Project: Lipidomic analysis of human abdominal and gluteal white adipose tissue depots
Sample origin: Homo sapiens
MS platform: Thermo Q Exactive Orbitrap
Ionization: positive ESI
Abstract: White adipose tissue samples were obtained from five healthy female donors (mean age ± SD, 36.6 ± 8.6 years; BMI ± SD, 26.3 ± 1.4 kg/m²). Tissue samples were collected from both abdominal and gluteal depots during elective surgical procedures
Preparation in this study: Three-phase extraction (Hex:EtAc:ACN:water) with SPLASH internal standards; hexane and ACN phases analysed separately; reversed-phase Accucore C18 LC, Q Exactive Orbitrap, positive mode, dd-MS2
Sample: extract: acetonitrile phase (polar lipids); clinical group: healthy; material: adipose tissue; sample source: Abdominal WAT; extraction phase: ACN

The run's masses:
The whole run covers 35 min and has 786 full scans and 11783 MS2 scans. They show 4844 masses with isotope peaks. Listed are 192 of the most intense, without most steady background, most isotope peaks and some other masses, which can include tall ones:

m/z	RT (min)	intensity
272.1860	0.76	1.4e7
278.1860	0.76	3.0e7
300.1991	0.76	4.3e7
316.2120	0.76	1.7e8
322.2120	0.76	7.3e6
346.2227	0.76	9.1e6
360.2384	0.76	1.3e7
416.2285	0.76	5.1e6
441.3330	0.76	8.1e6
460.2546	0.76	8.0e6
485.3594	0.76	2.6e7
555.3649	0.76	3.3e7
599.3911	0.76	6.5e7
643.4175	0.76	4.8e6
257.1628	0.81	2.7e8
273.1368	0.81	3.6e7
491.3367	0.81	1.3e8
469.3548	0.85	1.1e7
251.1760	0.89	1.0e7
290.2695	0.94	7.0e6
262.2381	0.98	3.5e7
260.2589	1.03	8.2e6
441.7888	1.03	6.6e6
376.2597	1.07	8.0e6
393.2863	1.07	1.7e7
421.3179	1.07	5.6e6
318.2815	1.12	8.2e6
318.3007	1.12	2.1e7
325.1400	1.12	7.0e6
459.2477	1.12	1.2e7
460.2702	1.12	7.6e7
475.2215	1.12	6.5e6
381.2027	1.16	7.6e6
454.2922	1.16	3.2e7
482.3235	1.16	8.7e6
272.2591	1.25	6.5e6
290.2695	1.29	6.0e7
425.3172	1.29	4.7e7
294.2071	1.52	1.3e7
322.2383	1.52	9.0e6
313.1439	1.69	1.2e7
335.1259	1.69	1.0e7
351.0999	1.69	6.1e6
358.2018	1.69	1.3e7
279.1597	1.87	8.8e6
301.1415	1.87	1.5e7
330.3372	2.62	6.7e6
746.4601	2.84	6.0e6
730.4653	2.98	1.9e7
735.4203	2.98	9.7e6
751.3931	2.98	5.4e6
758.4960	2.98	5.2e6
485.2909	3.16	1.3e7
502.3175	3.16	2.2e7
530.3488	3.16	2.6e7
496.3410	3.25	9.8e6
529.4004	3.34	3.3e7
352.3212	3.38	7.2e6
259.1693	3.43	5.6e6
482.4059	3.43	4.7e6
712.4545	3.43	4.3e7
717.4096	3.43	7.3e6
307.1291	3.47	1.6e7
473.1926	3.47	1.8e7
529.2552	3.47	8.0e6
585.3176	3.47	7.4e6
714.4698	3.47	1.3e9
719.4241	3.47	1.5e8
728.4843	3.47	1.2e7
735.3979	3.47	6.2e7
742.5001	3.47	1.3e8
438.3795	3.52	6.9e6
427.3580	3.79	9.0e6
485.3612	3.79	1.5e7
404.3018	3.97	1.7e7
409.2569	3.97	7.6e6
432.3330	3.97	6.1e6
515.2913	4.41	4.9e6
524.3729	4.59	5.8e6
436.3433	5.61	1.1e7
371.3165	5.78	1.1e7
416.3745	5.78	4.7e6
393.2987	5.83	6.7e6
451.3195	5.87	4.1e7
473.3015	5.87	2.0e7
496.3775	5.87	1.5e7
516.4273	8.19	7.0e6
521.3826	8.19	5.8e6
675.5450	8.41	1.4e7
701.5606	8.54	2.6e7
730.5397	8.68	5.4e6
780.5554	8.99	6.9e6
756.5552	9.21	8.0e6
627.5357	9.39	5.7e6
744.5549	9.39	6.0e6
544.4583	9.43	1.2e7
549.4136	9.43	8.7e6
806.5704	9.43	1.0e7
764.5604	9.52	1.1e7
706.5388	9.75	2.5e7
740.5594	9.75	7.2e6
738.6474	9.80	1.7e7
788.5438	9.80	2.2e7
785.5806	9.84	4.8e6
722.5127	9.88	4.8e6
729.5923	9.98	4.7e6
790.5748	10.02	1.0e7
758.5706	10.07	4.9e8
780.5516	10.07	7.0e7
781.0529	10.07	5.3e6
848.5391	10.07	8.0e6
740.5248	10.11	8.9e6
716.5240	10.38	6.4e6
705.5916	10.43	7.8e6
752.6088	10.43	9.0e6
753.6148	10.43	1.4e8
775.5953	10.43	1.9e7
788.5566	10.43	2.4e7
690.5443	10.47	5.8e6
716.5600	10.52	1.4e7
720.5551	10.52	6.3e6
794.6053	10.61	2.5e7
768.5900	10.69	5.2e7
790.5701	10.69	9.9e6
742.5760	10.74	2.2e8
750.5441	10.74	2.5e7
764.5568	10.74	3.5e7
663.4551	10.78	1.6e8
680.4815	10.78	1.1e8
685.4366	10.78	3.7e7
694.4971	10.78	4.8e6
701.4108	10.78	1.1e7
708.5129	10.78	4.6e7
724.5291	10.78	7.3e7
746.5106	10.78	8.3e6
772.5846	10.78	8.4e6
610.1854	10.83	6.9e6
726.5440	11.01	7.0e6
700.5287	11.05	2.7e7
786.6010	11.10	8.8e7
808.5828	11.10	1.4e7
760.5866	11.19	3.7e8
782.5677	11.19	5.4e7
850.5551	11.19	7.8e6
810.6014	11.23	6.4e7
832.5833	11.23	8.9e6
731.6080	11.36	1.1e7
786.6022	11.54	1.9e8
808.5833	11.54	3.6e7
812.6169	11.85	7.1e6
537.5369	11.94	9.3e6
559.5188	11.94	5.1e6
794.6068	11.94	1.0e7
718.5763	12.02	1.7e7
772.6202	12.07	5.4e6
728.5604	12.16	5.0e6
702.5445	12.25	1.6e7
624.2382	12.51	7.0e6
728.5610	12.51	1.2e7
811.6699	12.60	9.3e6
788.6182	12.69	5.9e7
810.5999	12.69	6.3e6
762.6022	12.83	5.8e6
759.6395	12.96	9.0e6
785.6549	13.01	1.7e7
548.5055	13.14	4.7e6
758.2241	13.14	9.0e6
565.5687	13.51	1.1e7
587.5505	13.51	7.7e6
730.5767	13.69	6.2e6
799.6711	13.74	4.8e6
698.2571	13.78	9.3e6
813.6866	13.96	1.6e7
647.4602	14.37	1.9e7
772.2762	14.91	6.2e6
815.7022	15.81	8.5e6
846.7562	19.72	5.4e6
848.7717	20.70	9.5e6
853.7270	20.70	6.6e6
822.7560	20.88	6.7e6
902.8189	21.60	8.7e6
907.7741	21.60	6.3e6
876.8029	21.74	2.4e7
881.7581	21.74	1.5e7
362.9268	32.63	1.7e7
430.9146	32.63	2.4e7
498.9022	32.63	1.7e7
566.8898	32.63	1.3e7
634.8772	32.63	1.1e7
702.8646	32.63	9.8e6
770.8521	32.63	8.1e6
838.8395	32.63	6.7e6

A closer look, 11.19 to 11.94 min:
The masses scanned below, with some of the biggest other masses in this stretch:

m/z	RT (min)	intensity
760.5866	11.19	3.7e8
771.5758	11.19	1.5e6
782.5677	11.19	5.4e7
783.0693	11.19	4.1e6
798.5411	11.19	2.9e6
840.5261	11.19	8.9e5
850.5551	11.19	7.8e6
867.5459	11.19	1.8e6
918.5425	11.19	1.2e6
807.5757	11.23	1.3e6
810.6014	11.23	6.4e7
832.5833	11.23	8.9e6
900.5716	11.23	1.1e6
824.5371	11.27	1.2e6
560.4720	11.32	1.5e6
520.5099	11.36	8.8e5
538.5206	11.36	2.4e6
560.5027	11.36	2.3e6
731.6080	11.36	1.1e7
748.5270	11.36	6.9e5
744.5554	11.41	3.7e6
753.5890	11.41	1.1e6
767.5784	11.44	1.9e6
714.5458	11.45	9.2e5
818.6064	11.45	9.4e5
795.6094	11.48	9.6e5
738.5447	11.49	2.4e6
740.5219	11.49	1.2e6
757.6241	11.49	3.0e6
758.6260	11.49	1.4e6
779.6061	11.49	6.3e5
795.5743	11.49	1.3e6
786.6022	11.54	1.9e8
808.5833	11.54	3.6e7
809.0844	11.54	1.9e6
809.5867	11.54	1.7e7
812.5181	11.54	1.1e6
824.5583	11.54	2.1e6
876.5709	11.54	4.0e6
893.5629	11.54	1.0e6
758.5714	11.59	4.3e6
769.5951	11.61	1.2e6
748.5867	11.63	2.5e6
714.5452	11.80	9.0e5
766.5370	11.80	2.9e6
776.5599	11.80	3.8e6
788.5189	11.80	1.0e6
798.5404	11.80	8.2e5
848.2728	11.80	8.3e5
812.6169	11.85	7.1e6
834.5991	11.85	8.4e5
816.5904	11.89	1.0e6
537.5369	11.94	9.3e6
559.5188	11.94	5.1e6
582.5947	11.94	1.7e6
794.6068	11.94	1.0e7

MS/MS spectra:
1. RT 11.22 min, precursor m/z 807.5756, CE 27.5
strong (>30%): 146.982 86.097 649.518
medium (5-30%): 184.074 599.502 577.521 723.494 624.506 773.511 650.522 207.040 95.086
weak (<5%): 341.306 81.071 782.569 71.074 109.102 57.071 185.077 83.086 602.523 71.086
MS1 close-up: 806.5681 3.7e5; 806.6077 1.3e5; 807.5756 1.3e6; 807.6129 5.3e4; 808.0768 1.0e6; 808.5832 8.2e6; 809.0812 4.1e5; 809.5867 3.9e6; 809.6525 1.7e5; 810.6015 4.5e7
Reads as multiply charged ion. Another ion of the same compound would help confirm this.

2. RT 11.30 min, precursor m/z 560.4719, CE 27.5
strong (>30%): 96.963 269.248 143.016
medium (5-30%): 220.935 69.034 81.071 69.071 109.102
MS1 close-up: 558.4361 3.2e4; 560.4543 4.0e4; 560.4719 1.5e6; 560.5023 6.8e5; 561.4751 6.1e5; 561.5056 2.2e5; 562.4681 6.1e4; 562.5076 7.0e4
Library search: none. No confident formula. Small ions: 109.102 C8H13+, 81.071 C6H9+, 69.071 C5H9+, 69.034 C4H5O+.

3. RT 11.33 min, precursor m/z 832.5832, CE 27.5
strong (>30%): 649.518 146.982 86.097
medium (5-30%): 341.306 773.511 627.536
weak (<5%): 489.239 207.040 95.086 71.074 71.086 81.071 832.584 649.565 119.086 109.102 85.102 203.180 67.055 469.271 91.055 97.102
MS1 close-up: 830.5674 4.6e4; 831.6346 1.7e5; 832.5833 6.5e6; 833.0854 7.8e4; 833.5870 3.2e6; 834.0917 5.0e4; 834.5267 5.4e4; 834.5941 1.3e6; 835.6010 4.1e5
Ion C46H84NNaO8P+, likely [M+Na]+ of C46H84NO8P; structure open. Class: Glycerophospholipids.
Annotated peaks: 86.097 C5H12N+ | 146.982 C2H5NaO4P+ | 341.306 C21H41O3+ | 489.239 C25H39NaO6P+ | 773.511 C43H75NaO8P+ | 832.584 precursor

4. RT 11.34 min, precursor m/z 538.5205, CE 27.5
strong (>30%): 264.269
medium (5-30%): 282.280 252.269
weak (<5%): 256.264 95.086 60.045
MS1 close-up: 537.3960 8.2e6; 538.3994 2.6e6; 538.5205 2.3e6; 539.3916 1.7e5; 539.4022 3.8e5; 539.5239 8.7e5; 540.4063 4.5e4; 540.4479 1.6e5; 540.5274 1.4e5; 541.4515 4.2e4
Probably Cer 34:1;O2, C34H67NO3, as [M+H]+. The spectrum may be mixed.
Annotated peaks: 252.269 C17H34N+ | 264.269 C18H34N+ | 282.280 C18H36NO+

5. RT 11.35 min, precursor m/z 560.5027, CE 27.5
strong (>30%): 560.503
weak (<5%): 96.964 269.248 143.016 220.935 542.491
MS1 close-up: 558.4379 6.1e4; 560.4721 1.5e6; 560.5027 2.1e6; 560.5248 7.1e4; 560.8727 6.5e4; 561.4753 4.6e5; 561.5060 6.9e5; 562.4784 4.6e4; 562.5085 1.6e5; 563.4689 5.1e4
Elutes with scan 4, and together they fit one molecule, C34H67NO3, as [M+H]+ there and [M+Na]+ here. The ion is then C34H67NNaO3+.

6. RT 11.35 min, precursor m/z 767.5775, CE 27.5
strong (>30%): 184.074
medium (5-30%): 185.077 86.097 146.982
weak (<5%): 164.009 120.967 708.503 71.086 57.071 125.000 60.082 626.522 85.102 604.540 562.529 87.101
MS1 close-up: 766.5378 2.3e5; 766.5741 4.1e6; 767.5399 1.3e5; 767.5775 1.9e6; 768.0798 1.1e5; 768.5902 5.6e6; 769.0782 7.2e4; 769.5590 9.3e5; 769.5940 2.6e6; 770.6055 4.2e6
Composition C44H81NO7P+; not identified further. Class: Glycerophospholipids. The selected precursor is its M+1 isotope peak.

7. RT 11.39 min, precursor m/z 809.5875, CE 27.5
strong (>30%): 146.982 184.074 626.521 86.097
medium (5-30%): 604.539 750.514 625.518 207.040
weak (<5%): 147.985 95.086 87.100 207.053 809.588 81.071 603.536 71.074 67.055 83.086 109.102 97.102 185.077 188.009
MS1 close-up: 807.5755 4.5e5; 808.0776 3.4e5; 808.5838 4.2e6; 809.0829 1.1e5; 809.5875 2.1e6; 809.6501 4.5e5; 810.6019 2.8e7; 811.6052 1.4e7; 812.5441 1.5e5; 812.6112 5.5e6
Tentatively the lipid PC 36:2 (C44H84NO8P, [M+Na]+). The selected precursor is its M+1 isotope peak.

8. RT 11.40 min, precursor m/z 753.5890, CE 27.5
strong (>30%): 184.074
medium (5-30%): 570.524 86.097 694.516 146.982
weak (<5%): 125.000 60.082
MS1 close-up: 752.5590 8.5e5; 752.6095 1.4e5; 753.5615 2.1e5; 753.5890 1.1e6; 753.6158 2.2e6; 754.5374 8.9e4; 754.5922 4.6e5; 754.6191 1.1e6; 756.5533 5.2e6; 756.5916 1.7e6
Composition C41H83N2NaO6P+; not identified further. Class: Sphingolipids.
Annotated peaks: 86.097 C5H12N+ | 146.982 C2H5NaO4P+ | 570.524 C36H69NNaO2+ | 694.516 C38H74NNaO6P+

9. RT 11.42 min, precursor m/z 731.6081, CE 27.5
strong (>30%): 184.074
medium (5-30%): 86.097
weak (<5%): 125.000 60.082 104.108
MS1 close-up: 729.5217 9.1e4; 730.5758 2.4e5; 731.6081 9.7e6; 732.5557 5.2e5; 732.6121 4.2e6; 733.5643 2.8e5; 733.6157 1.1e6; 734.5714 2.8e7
SM 36:1;O2, C41H83N2O6P, [M+H]+; sphingomyelin by its class-specific fragments. Sum composition; the individual chains are not resolved.
Annotated peaks: 86.097 C5H12N+ | 184.074 C5H15NO4P+

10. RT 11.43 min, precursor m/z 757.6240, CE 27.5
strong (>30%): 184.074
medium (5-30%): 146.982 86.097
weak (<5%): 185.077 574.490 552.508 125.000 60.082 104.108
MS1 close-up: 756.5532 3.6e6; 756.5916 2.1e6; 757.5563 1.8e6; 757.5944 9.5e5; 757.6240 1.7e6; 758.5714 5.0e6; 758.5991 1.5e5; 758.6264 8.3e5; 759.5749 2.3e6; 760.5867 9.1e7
Lipid SM 38:2;O2 (C43H85N2O6P, [M+H]+); chains and positions are not fixed.
Annotated peaks: 86.097 C5H12N+ | 184.074 C5H15NO4P+

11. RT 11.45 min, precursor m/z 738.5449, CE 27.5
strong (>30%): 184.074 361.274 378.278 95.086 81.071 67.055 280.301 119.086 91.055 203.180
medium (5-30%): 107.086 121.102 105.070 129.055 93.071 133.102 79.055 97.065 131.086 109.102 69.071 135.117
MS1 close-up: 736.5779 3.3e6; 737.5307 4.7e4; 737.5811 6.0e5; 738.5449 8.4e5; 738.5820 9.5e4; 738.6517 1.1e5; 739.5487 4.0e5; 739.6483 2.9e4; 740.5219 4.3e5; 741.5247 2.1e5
Composition C42H77NO7P+; not identified further.
Annotated peaks: 67.055 C5H7+ | 69.071 C5H9+ | 79.055 C6H7+ | 81.071 C6H9+ | 91.055 C7H7+ | 93.071 C7H9+ | 95.086 C7H11+ | 97.065 C6H9O+ | 105.070 C8H9+ | 107.086 C8H11+ | 109.102 C8H13+ | 119.086 C9H11+ | 121.102 C9H13+ | 129.055 C6H9O3+ | 131.086 C10H11+ | 133.102 C10H13+ | 135.117 C10H15+ | 184.074 C5H15NO4P+ | 203.180 C15H23+ | 280.301 C19H38N+ | 361.274 C23H37O3+ | 378.278 C19H41NO4P+

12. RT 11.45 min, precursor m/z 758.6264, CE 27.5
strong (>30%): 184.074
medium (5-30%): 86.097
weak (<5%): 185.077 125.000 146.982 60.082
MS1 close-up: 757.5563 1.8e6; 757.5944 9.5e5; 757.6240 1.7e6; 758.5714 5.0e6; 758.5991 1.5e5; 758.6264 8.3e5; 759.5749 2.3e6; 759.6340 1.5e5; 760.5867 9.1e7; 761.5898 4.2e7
Lipid SM 38:2;O2 (C43H85N2O6P, [M+H]+); chains and positions are not fixed. The selected precursor is its M+1 isotope peak. The spectrum may be mixed.

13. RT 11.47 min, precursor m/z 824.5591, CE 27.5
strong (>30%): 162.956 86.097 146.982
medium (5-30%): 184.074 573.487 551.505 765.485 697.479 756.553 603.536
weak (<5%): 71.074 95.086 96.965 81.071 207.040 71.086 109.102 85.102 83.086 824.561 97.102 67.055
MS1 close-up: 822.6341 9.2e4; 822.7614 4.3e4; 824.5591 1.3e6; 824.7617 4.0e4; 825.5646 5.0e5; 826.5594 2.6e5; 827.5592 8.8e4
Lipid PC 36:2 (C44H84NO8P, [M+K]+); chains and positions are not fixed. Another ion of the same compound would help confirm this.
Annotated peaks: 86.097 C5H12N+ | 162.956 C2H5KO4P+ | 551.505 C35H67O4+ | 603.536 C39H71O4+ | 765.485 C41H75KO8P+ | 824.561 precursor

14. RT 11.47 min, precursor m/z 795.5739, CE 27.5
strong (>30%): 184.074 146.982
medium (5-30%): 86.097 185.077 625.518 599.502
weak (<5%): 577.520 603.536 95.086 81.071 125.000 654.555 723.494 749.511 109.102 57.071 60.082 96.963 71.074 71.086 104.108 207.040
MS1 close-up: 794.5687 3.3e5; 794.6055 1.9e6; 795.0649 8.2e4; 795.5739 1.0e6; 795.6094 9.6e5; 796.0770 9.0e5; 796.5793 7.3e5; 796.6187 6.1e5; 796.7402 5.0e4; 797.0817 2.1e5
Best ion formula, uncertain: C45H81NO8P+.

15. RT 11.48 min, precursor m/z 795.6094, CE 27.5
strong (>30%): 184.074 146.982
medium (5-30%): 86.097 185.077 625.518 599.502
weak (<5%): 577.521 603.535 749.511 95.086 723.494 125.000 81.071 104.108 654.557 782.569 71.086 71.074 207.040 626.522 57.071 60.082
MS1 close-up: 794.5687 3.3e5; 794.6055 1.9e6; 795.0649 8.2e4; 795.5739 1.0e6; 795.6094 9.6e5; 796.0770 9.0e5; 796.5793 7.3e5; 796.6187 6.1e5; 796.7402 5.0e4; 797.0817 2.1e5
Probably PC O-38:5, C46H84NO7P, as [M+H]+. The selected precursor is its M+1 isotope peak. The spectrum may be mixed.

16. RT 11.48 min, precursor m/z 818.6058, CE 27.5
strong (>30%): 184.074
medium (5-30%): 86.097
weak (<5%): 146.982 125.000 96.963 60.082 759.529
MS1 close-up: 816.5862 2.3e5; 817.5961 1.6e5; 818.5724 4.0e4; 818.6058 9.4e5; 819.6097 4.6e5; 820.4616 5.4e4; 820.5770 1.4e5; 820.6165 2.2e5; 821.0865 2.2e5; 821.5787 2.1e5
Ion C48H85NO7P+, likely [M+H]+ of C48H84NO7P; structure open. Class: Glycerophospholipids.
Annotated peaks: 86.097 C5H12N+ | 184.074 C5H15NO4P+

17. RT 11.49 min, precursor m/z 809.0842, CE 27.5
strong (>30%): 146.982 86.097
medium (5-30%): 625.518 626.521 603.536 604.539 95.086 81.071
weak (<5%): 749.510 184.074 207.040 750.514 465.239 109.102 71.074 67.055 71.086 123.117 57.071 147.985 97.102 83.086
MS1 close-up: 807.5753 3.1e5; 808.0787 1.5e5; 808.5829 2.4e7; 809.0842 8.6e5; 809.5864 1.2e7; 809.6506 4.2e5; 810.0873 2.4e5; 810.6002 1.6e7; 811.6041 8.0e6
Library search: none. No confident formula. Small ions: 95.086 C7H11+, 86.097 C5H12N+, 81.071 C6H9+.

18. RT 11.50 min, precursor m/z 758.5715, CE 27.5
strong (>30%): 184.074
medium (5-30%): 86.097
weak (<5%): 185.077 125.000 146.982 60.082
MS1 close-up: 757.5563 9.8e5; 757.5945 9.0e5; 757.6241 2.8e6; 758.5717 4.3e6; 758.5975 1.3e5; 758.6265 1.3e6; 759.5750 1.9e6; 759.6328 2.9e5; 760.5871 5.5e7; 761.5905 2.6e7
Level 3: PC 34:2 | C42H80NO8P | [M+H]+. Sum composition; the individual chains are not resolved.
Annotated peaks: 86.097 C5H12N+ | 184.074 C5H15NO4P+

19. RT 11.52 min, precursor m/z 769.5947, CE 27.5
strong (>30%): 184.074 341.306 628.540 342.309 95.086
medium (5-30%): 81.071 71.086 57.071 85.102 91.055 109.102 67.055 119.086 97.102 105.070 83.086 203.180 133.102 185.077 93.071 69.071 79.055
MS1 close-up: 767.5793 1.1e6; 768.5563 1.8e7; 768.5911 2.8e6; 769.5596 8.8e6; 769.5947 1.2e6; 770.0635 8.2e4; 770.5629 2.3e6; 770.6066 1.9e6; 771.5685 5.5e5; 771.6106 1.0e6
Probably PC O-36:4, C44H82NO7P, as [M+H]+. The selected precursor is its M+1 isotope peak. The spectrum may be mixed.

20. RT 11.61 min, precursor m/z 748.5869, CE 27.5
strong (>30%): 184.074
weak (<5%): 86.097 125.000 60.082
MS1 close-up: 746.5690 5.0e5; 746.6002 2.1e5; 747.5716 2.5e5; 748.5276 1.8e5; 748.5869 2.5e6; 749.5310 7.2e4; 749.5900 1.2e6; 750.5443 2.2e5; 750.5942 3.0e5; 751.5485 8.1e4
Ion C41H83NO8P+, likely [M+H]+ of C41H82NO8P; structure open. Class: Glycerophospholipids.
Annotated peaks: 86.097 C5H12N+ | 184.074 C5H15NO4P+

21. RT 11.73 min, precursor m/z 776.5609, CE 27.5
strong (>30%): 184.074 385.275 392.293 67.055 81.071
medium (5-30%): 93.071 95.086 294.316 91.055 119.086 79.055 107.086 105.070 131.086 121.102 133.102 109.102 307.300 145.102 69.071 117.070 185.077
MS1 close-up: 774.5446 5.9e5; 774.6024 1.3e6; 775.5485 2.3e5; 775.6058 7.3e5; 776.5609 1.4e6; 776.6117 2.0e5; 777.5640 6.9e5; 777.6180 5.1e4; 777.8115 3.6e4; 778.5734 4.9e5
Composition C45H79NO7P+; not identified further. Class: Glycerophospholipids.
Annotated peaks: 67.055 C5H7+ | 69.071 C5H9+ | 79.055 C6H7+ | 81.071 C6H9+ | 91.055 C7H7+ | 93.071 C7H9+ | 95.086 C7H11+ | 105.070 C8H9+ | 107.086 C8H11+ | 109.102 C8H13+ | 117.070 C9H9+ | 119.086 C9H11+ | 121.102 C9H13+ | 131.086 C10H11+ | 133.102 C10H13+ | 145.102 C11H13+ | 184.074 C5H15NO4P+ | 294.316 C20H40N+ | 307.300 C21H39O+ | 385.275 C25H37O3+ | 392.293 C20H43NO4P+

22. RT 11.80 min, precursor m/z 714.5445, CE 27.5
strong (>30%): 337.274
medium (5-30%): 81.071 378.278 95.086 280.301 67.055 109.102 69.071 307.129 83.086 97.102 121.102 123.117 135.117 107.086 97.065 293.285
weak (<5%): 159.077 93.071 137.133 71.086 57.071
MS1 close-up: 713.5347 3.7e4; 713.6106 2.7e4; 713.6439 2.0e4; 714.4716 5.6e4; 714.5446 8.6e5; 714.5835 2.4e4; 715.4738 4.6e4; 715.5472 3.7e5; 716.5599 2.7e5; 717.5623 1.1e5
Composition C40H77NO7P+; not identified further. Class: Glycerophospholipids.
Annotated peaks: 67.055 C5H7+ | 69.071 C5H9+ | 81.071 C6H9+ | 83.086 C6H11+ | 93.071 C7H9+ | 95.086 C7H11+ | 97.065 C6H9O+ | 97.102 C7H13+ | 107.086 C8H11+ | 109.102 C8H13+ | 121.102 C9H13+ | 123.117 C9H15+ | 135.117 C10H15+ | 280.301 C19H38N+ | 293.285 C20H37O+ | 337.274 C21H37O3+ | 378.278 C19H41NO4P+

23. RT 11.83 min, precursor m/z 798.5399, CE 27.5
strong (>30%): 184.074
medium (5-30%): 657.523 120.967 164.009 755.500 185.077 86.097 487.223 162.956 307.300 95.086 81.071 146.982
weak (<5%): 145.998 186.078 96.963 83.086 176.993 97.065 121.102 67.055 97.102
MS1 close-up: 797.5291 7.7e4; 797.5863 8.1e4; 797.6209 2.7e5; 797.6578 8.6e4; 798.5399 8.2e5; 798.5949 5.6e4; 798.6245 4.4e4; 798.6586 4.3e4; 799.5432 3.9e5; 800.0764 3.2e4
Best ion formula, uncertain: C45H78NNaO7P+. Another ion of the same compound would help confirm this.
Annotated peaks: 81.071 C6H9+ | 86.097 C5H12N+ | 95.086 C7H11+ | 145.998 C2H6NNaO3P+ | 146.982 C2H5NaO4P+ | 164.009 C2H8NNaO4P+ | 307.300 C21H39O+ | 487.223 C25H37NaO6P+ | 657.523 C43H70NaO3+ | 755.500 C43H73NaO7P+

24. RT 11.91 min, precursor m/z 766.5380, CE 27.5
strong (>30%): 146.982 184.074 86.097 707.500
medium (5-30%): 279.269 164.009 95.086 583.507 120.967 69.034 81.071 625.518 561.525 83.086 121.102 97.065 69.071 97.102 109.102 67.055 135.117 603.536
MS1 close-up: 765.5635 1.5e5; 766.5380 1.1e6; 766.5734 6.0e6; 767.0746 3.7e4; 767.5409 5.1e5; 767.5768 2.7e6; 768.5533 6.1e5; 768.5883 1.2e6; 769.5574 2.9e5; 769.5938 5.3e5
Composition C41H78NNaO8P+; not identified further. Class: Glycerophospholipids. Another ion of the same compound would help confirm this.
Annotated peaks: 67.055 C5H7+ | 69.034 C4H5O+ | 69.071 C5H9+ | 81.071 C6H9+ | 83.086 C6H11+ | 86.097 C5H12N+ | 95.086 C7H11+ | 97.065 C6H9O+ | 97.102 C7H13+ | 109.102 C8H13+ | 121.102 C9H13+ | 135.117 C10H15+ | 146.982 C2H5NaO4P+ | 164.009 C2H8NNaO4P+ | 279.269 C19H35O+ | 583.507 C37H68NaO3+ | 625.518 C39H70NaO4+ | 707.500 C39H73NaO7P+

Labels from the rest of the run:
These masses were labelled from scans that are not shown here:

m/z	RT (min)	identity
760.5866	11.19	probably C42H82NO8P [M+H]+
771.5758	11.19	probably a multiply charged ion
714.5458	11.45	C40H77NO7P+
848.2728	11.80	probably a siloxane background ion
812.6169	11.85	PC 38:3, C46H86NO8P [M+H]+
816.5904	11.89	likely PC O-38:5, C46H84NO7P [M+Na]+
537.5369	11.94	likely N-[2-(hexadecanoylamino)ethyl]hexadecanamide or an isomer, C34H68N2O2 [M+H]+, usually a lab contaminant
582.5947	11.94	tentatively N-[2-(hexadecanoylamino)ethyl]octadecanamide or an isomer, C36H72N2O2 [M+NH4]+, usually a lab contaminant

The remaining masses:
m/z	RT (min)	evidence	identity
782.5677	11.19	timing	probably [M+Na]+ of the molecule that gives 760.5866 (C42H82NO8P)
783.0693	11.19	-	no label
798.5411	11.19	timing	probably [M+K]+ of the molecule that gives 760.5866 (C42H82NO8P)
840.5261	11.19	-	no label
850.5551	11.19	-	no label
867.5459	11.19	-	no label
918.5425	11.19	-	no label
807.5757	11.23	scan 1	probably a multiply charged ion
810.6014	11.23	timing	probably [M+H]+ of the molecule that gives 832.5833 (C46H84NO8P)
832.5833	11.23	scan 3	probably C46H84NO8P [M+Na]+
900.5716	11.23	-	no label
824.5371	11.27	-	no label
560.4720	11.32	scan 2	no label
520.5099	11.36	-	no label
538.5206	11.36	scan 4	likely Cer 34:1;O2, C34H67NO3 [M+H]+ (the spectrum may be mixed)
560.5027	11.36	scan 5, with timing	probably [M+Na]+ of the molecule that gives 538.5206 (likely Cer 34:1;O2)
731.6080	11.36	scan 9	SM 36:1;O2, C41H83N2O6P [M+H]+
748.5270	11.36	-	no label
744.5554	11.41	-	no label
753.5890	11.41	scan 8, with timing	probably [M+Na]+ of the molecule that gives 731.6080 (SM 36:1;O2)
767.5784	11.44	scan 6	perhaps an isotope peak of C44H81NO7P+
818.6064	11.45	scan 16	probably C48H84NO7P [M+H]+
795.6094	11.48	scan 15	perhaps an isotope peak of C46H85NO7P+
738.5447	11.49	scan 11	C42H77NO7P+
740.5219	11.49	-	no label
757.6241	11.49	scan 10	SM 38:2;O2, C43H85N2O6P [M+H]+
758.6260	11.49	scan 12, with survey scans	probably an isotope peak of 757.6241
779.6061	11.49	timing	probably [M+Na]+ of the molecule that gives 757.6241 (SM 38:2;O2)
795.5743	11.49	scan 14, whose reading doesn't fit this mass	no label
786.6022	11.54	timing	probably [M+H]+ of the molecule that gives 824.5583 (likely PC 36:2)
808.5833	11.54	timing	probably [M+Na]+ of the molecule that gives 824.5583 (likely PC 36:2)
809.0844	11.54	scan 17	no label
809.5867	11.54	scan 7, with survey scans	probably an isotope peak of 808.5833
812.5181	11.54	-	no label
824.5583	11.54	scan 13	likely PC 36:2, C44H84NO8P [M+K]+
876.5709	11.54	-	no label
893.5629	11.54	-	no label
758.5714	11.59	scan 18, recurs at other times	PC 34:2, C42H80NO8P [M+H]+ (perhaps background, or a peak's tail)
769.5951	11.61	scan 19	perhaps an isotope peak of C44H83NO7P+
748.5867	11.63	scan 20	probably C41H82NO8P [M+H]+
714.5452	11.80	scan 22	C40H77NO7P+
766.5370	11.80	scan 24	probably C41H78NNaO8P+
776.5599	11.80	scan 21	C45H79NO7P+
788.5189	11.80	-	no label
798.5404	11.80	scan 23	tentatively C45H78NNaO7P+
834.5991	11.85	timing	probably [M+Na]+ of the molecule that gives 812.6169 (PC 38:3)
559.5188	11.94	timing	probably [M+Na]+ of the molecule that gives 537.5369 (likely N-[2-(hexadecanoylamino)ethyl]hexadecanamide or an isomer), usually a lab contaminant
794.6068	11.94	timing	probably [M+H]+ of the molecule that gives 816.5904 (likely PC O-38:5)

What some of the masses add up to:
- At 11.19 min, 3 masses probably come from one molecule, C42H82NO8P: 760.5866 [M+H]+, 782.5677 [M+Na]+ and 798.5411 [M+K]+.
- At 11.23 min, 2 masses probably come from one molecule, C46H84NO8P: 832.5833 [M+Na]+ and 810.6014 [M+H]+.
- At 11.36 min, 2 masses probably come from one molecule, SM 36:1;O2 (C41H83N2O6P): 731.6080 [M+H]+ and 753.5890 [M+Na]+.
- At 11.36 min, 2 masses probably come from one molecule, likely Cer 34:1;O2 (C34H67NO3): 538.5206 [M+H]+ and 560.5027 [M+Na]+.
- At 11.49 min, 2 masses probably come from one molecule, SM 38:2;O2 (C43H85N2O6P): 757.6241 [M+H]+ and 779.6061 [M+Na]+.
- At 11.54 min, 3 masses probably come from one molecule, likely PC 36:2 (C44H84NO8P): 824.5583 [M+K]+, 786.6022 [M+H]+ and 808.5833 [M+Na]+.
- At 11.85 min, 2 masses probably come from one molecule, PC 38:3 (C46H86NO8P): 812.6169 [M+H]+ and 834.5991 [M+Na]+.
- At 11.89 min, 2 masses probably come from one molecule, likely PC O-38:5 (C46H84NO7P): 816.5904 [M+Na]+ and 794.6068 [M+H]+.
- At 11.94 min, 2 masses probably come from one molecule, likely N-[2-(hexadecanoylamino)ethyl]hexadecanamide or an isomer (C34H68N2O2), usually a lab contaminant: 537.5369 [M+H]+ and 559.5188 [M+Na]+.